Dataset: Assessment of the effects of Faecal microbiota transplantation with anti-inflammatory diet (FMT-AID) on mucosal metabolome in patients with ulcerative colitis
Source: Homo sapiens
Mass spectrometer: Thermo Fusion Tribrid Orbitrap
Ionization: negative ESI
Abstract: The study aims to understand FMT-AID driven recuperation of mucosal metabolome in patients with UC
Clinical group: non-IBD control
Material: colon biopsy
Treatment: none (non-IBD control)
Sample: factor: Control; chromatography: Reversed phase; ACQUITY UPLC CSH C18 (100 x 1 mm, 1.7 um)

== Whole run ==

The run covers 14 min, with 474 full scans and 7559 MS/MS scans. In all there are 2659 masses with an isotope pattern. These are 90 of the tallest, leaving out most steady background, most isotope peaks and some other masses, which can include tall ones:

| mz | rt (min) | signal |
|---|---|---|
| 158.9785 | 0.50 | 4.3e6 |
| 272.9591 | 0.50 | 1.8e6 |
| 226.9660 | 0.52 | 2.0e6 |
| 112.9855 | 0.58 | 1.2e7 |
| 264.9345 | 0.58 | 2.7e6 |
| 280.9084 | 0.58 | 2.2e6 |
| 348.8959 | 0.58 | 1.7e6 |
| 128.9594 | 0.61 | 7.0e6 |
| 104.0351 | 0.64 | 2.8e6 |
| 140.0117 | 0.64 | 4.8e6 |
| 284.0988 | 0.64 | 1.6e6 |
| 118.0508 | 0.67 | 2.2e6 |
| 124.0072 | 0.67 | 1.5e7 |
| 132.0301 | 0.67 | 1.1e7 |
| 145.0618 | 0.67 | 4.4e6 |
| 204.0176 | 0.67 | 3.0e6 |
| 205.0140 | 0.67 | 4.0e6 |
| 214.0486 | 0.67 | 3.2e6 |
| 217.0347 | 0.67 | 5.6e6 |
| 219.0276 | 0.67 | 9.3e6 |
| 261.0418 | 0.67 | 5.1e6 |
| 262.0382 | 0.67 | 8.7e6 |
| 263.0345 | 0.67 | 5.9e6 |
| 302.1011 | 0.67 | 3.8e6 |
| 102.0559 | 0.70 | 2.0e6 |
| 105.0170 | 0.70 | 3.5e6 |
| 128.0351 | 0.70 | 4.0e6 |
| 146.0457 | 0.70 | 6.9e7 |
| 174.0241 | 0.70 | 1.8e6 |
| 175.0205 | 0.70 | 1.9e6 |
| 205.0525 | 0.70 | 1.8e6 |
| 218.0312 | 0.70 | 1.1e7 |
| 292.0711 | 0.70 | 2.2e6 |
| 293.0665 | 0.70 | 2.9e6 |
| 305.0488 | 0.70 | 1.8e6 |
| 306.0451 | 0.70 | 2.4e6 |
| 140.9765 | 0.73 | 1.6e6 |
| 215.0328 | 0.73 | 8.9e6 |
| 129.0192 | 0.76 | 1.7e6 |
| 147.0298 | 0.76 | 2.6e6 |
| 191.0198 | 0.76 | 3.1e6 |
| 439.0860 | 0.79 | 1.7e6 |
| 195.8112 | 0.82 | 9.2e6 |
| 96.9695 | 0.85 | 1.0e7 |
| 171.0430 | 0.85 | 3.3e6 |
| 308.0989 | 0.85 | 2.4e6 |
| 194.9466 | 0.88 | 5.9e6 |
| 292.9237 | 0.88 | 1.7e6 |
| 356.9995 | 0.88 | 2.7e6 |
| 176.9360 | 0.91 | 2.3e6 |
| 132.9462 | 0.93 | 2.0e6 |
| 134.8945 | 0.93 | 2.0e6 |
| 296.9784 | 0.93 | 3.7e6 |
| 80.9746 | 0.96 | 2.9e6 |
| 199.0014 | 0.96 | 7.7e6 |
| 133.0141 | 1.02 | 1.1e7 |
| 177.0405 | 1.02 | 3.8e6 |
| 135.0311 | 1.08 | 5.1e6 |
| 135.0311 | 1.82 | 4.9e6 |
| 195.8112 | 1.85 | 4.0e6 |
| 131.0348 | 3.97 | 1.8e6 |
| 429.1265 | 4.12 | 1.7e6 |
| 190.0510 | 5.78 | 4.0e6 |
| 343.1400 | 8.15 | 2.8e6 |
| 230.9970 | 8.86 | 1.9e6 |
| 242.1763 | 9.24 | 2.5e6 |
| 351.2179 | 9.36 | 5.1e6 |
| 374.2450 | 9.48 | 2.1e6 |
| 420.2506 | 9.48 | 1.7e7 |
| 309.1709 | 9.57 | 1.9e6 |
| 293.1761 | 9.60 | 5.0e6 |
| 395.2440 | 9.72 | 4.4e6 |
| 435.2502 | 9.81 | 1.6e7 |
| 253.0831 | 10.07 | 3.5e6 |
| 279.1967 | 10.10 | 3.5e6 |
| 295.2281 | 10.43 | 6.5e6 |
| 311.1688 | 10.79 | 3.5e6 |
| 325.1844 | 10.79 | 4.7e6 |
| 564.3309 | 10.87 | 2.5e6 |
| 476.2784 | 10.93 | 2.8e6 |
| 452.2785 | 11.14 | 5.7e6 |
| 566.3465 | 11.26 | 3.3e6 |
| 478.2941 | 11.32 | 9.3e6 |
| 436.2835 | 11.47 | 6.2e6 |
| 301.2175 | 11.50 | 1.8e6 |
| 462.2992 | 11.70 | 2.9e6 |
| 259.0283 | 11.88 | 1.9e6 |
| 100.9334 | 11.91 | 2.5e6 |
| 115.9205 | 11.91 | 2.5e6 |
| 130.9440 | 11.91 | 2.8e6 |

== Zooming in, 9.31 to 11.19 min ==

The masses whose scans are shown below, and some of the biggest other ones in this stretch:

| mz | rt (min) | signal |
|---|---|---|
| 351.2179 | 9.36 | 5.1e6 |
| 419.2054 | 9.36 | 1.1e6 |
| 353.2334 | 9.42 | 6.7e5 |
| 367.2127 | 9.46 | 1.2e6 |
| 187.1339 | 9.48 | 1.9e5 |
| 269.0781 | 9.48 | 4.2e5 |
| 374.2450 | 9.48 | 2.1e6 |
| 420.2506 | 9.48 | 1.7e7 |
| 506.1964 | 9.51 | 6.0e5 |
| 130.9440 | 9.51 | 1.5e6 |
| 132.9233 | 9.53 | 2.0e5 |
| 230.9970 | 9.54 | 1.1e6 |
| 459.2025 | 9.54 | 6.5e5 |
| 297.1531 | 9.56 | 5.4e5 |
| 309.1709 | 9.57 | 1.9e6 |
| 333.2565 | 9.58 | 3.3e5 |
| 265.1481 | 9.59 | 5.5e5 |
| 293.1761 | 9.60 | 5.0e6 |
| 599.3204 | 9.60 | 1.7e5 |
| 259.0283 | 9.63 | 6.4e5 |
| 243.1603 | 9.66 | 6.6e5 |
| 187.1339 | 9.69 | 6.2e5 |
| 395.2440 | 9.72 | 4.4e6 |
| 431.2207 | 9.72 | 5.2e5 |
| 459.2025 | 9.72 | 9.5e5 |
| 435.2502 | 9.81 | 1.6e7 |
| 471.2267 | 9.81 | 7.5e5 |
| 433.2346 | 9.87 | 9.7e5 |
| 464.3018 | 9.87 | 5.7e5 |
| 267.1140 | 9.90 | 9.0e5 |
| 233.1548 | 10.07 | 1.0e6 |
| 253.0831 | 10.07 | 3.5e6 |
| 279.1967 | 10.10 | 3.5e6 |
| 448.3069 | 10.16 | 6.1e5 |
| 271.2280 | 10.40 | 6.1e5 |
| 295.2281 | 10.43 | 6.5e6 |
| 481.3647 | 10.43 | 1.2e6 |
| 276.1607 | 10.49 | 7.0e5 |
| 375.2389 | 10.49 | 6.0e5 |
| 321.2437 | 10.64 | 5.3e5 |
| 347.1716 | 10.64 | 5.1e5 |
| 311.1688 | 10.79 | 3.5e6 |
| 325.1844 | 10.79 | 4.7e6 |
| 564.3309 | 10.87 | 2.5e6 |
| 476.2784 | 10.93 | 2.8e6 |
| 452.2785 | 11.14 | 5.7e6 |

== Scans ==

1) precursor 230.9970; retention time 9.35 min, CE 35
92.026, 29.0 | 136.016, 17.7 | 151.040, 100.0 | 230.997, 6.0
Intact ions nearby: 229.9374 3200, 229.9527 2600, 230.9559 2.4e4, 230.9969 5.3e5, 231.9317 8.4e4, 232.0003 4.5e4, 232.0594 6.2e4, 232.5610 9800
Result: Ion C8H7O6S-, likely [M-H]- of C8H8O6S; structure open. Estimated probability 1.00.
Ranked candidates for C8H8O6S [M-H]-: 49% methyl-4-hydroxybenzoate O-sulfate, COC(=O)c1ccc(OS(=O)(=O)O)cc1; 4% Vanillin-4-sulfate, COc1cc(C=O)ccc1OS(=O)(=O)O; 3% COC(=O)c1cccc(OS(=O)(=O)O)c1 (in silico); 44% not listed

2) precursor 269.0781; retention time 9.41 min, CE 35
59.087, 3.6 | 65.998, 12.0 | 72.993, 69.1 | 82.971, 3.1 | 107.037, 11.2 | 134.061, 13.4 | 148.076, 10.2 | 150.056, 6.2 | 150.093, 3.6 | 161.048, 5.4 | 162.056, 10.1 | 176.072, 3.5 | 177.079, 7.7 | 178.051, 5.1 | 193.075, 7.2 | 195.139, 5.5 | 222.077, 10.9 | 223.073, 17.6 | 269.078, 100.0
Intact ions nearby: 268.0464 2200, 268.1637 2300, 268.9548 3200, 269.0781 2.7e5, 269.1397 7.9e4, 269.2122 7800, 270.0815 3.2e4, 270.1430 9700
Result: Fragments: 223.073 C10H11N2O4-, 134.061 C8H8NO-, 72.993 C2HO3-. The ion is C11H13N2O6-. Estimated probability 0.99.

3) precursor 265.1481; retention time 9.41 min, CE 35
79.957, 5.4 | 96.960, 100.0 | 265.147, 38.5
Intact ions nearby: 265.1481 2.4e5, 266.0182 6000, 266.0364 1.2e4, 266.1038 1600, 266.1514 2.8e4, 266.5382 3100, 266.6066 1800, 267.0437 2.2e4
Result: Dodecyl sulfate, CCCCCCCCCCCCOS(=O)(=O)O or a close isomer (C12H26O4S, [M-H]-). Estimated probability 0.97. Class: Organic sulfuric acids and derivatives.

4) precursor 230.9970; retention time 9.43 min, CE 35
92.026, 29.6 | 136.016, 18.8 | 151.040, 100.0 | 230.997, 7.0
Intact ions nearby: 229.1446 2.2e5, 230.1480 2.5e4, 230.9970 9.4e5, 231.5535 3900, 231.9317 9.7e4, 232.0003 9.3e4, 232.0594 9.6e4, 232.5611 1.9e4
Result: Ion C8H7O6S-, likely [M-H]- of C8H8O6S; structure open. Estimated probability 1.00.
Ranked candidates for C8H8O6S [M-H]-: 49% methyl-4-hydroxybenzoate O-sulfate, COC(=O)c1ccc(OS(=O)(=O)O)cc1; 4% Vanillin-4-sulfate, COc1cc(C=O)ccc1OS(=O)(=O)O; 3% COC(=O)c1cccc(OS(=O)(=O)O)c1 (in silico); 44% not listed

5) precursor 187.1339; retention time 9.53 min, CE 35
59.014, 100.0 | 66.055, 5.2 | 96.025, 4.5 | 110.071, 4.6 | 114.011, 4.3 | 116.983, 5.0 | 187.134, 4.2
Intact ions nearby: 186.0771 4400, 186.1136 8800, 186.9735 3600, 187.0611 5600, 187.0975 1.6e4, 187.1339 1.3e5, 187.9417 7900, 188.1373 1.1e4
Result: The ion is C10H19O3-. Estimated probability 1.00.

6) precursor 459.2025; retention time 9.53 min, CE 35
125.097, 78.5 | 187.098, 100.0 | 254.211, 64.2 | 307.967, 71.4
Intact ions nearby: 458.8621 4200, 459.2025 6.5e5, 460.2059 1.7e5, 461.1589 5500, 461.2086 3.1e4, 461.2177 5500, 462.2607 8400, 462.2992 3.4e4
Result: The ion is C25H31O8-. Estimated probability 0.92.
Ranked candidates for C24H30O6 [M+HCOO]-: 11% Eplerenone, COC(=O)C1CC2=CC(=O)CCC2(C)C23OC2CC2(C)C(CCC24CCC(=O)O4)C13; 89% not listed

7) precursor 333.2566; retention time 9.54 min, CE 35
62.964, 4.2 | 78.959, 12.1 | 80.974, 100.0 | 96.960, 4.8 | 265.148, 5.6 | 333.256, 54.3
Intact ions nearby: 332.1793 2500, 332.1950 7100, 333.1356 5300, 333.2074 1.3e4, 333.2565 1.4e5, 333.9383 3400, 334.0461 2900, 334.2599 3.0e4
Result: Peaks explained: 80.974 H2O3P-, 78.959 O3P-. Ion C18H38O3P-, likely [M-H]- of C18H39O3P; structure open. Estimated probability 0.94.
Ranked candidates for C18H39O3P [M-H]-: 29% CCCCCCCCCCCCCCCCCCO[PH](=O)O; 3% octadecan-3-yl dihydrogen phosphite, CCCCCCCCCCCCCCCC(CC)OP(O)O; 3% CC(C)CCCCCCCCCCCCCCCOP(O)O (in silico); 65% not listed

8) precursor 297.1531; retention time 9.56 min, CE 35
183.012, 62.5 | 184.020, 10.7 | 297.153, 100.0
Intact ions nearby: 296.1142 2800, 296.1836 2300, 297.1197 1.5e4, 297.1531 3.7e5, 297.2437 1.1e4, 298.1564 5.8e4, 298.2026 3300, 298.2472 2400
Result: The ion is C16H25O3S-. Estimated probability 1.00.

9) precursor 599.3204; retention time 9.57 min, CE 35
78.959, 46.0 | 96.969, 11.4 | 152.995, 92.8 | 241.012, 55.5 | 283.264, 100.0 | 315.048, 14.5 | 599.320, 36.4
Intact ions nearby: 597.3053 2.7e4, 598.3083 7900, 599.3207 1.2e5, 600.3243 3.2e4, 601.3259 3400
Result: LPI 18:0, C27H53O12P, [M-H]-; lysophosphatidylinositol by its class-specific fragments.

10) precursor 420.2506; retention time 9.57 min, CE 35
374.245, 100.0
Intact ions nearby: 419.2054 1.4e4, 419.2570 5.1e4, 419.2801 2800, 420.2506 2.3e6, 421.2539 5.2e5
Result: The ion is C22H34N3O5-. Estimated probability 0.98. Class: Benzene and substituted derivatives.

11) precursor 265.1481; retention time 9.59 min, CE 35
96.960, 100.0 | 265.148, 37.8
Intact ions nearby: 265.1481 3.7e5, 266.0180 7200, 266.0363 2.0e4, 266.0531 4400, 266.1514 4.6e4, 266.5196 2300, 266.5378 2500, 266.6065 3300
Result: Dodecyl sulfate, CCCCCCCCCCCCOS(=O)(=O)O or a close isomer (C12H26O4S, [M-H]-). Estimated probability 0.91.

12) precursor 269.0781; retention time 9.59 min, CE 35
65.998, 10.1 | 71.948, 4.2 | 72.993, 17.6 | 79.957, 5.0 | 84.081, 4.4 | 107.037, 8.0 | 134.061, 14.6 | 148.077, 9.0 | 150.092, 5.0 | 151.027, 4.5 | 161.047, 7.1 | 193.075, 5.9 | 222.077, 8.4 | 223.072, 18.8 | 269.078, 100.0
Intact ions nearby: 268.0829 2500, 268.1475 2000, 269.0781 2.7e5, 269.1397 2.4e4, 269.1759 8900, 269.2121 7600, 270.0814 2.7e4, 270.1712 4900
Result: Fragments: 223.072 C10H11N2O4-, 134.061 C8H8NO-, 72.993 C2HO3-. The ion is C11H13N2O6-. Estimated probability 0.99.

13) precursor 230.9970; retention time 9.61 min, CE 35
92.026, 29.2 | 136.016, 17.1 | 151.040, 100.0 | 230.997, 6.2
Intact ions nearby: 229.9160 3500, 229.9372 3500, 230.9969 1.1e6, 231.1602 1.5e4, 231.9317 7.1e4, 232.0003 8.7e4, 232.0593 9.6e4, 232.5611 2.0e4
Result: Ion C8H7O6S-, likely [M-H]- of C8H8O6S; structure open. Estimated probability 1.00.
Ranked candidates for C8H8O6S [M-H]-: 49% methyl-4-hydroxybenzoate O-sulfate, COC(=O)c1ccc(OS(=O)(=O)O)cc1; 4% Vanillin-4-sulfate, COc1cc(C=O)ccc1OS(=O)(=O)O; 3% COC(=O)c1cccc(OS(=O)(=O)O)c1 (in silico); 44% not listed

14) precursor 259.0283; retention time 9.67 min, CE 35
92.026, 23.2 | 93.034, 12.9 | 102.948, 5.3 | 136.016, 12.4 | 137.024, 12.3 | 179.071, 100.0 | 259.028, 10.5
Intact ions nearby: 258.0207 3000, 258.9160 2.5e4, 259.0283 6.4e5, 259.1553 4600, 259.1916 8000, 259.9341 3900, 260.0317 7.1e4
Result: Losses from the precursor: SO3 to 179.071. Assigned ions: 179.071 C10H11O3-, 137.024 C7H5O3-, 93.034 C6H5O-. [M-H]- of C10H12O6S, probably propyl 4-hydroxybenzoate sulfate, CCCOC(=O)c1ccc(OS(=O)(=O)O)cc1. Estimated probability 0.76.
Ranked candidates for C10H12O6S [M-H]-: 76% propyl 4-hydroxybenzoate sulfate, CCCOC(=O)c1ccc(OS(=O)(=O)O)cc1; 24% not listed

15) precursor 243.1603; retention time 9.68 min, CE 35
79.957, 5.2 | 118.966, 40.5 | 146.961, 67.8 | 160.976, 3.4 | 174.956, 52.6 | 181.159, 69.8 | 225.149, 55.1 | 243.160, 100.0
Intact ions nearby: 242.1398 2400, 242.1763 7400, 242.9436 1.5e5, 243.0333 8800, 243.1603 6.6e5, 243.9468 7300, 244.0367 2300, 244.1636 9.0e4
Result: Losses from the precursor: H2O to 225.149. [M-H]- of C13H24O4; probably Brassylic acid, O=C(O)CCCCCCCCCCCC(=O)O or a near isomer.

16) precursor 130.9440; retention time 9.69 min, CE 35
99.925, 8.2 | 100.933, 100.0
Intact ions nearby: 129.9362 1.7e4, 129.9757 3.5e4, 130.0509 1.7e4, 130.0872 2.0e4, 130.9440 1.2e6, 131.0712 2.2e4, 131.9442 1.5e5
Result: Likely inorganic or metal-containing ion. Estimated probability 0.80.

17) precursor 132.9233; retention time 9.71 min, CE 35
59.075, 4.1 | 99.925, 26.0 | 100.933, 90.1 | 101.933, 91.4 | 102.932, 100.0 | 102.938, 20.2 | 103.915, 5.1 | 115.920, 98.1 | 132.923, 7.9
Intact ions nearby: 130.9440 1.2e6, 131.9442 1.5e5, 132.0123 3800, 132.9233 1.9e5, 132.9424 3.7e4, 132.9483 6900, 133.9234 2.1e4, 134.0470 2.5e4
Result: Likely inorganic or metal-containing ion. Estimated probability 0.80.

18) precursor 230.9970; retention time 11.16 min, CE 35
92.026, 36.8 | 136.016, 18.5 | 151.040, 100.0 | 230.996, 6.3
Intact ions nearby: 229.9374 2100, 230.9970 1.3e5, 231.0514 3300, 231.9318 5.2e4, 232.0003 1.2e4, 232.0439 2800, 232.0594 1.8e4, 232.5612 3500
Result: Ion C8H7O6S-, likely [M-H]- of C8H8O6S; structure open. Estimated probability 1.00.
Ranked candidates for C8H8O6S [M-H]-: 49% methyl-4-hydroxybenzoate O-sulfate, COC(=O)c1ccc(OS(=O)(=O)O)cc1; 4% Vanillin-4-sulfate, COc1cc(C=O)ccc1OS(=O)(=O)O; 3% COC(=O)c1cccc(OS(=O)(=O)O)c1 (in silico); 44% not listed

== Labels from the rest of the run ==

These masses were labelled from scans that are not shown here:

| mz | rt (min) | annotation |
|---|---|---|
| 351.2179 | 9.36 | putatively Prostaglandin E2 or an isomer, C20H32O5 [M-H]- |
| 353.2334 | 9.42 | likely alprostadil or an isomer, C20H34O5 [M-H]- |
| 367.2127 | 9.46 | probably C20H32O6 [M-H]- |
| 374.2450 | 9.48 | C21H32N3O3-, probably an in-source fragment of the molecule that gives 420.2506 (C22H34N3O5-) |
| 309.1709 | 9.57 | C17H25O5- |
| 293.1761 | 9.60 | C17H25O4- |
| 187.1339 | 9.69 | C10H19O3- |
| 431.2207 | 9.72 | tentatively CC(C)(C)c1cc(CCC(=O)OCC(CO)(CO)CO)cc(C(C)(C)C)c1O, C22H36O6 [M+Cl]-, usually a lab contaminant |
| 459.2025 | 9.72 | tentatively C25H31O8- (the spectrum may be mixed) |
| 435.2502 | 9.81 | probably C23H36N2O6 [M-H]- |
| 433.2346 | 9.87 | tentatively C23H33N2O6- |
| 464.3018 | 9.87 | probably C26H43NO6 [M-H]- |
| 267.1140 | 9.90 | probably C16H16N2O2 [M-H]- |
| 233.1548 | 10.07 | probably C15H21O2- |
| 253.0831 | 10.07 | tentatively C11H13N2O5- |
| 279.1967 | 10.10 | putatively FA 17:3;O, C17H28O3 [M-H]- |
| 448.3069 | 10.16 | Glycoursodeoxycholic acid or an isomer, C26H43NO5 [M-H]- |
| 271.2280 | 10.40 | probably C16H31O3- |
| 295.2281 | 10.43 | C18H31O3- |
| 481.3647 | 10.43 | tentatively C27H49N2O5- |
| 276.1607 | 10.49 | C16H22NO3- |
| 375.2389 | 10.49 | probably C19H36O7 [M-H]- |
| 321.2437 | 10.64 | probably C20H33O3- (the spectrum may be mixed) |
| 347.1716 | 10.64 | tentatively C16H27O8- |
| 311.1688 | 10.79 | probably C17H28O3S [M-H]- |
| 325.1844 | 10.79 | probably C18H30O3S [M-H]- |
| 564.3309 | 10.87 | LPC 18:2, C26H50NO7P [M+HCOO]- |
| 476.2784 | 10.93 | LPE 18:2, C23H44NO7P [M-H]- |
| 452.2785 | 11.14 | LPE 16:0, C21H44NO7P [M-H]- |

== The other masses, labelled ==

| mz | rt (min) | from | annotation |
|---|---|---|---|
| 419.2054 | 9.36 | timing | probably [M-H+HCOONa]- of the molecule that gives 351.2179 (putatively Prostaglandin E2 or an isomer) |
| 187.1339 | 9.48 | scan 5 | C10H19O3- |
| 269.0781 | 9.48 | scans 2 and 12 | C11H13N2O6- |
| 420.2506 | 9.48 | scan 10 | C22H34N3O5- |
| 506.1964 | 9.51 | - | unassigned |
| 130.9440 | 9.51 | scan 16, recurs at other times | probably an inorganic or metal-containing ion (perhaps background, or a peak's tail) |
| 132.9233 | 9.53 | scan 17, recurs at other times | probably an inorganic or metal-containing ion (perhaps background, or a peak's tail) |
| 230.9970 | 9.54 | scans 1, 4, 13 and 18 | probably C8H8O6S [M-H]- |
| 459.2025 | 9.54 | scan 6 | C25H31O8- |
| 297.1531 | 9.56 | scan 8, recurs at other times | C16H25O3S- (perhaps background, or a peak's tail) |
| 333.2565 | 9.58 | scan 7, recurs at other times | probably C18H39O3P [M-H]- (perhaps background, or a peak's tail) |
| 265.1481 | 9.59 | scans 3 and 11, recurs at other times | Dodecyl sulfate or an isomer, C12H26O4S [M-H]-, usually a lab contaminant (perhaps background, or a peak's tail) |
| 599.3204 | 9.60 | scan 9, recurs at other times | LPI 18:0, C27H53O12P [M-H]- (perhaps background, or a peak's tail) |
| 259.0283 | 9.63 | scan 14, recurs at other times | likely propyl 4-hydroxybenzoate sulfate, C10H12O6S [M-H]- (perhaps background, or a peak's tail) |
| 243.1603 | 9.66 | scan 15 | likely Brassylic acid or an isomer, C13H24O4 [M-H]-, usually a lab contaminant |
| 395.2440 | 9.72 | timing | probably [M-H]- of the molecule that gives 431.2207 (C22H36O6), usually a lab contaminant |
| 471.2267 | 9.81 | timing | probably [M+Cl]- of the molecule that gives 435.2502 (C23H36N2O6) |

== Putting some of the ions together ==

- At 9.36 min, 2 masses probably come from one molecule, putatively Prostaglandin E2 or an isomer (C20H32O5): 351.2179 [M-H]- and 419.2054 [M-H+HCOONa]-.
- At 9.72 min, 2 masses probably come from one molecule, tentatively CC(C)(C)c1cc(CCC(=O)OCC(CO)(CO)CO)cc(C(C)(C)C)c1O (C22H36O6), usually a lab contaminant: 431.2207 [M+Cl]- and 395.2440 [M-H]-.
- At 9.81 min, 2 masses probably come from one molecule, C23H36N2O6: 435.2502 [M-H]- and 471.2267 [M+Cl]-.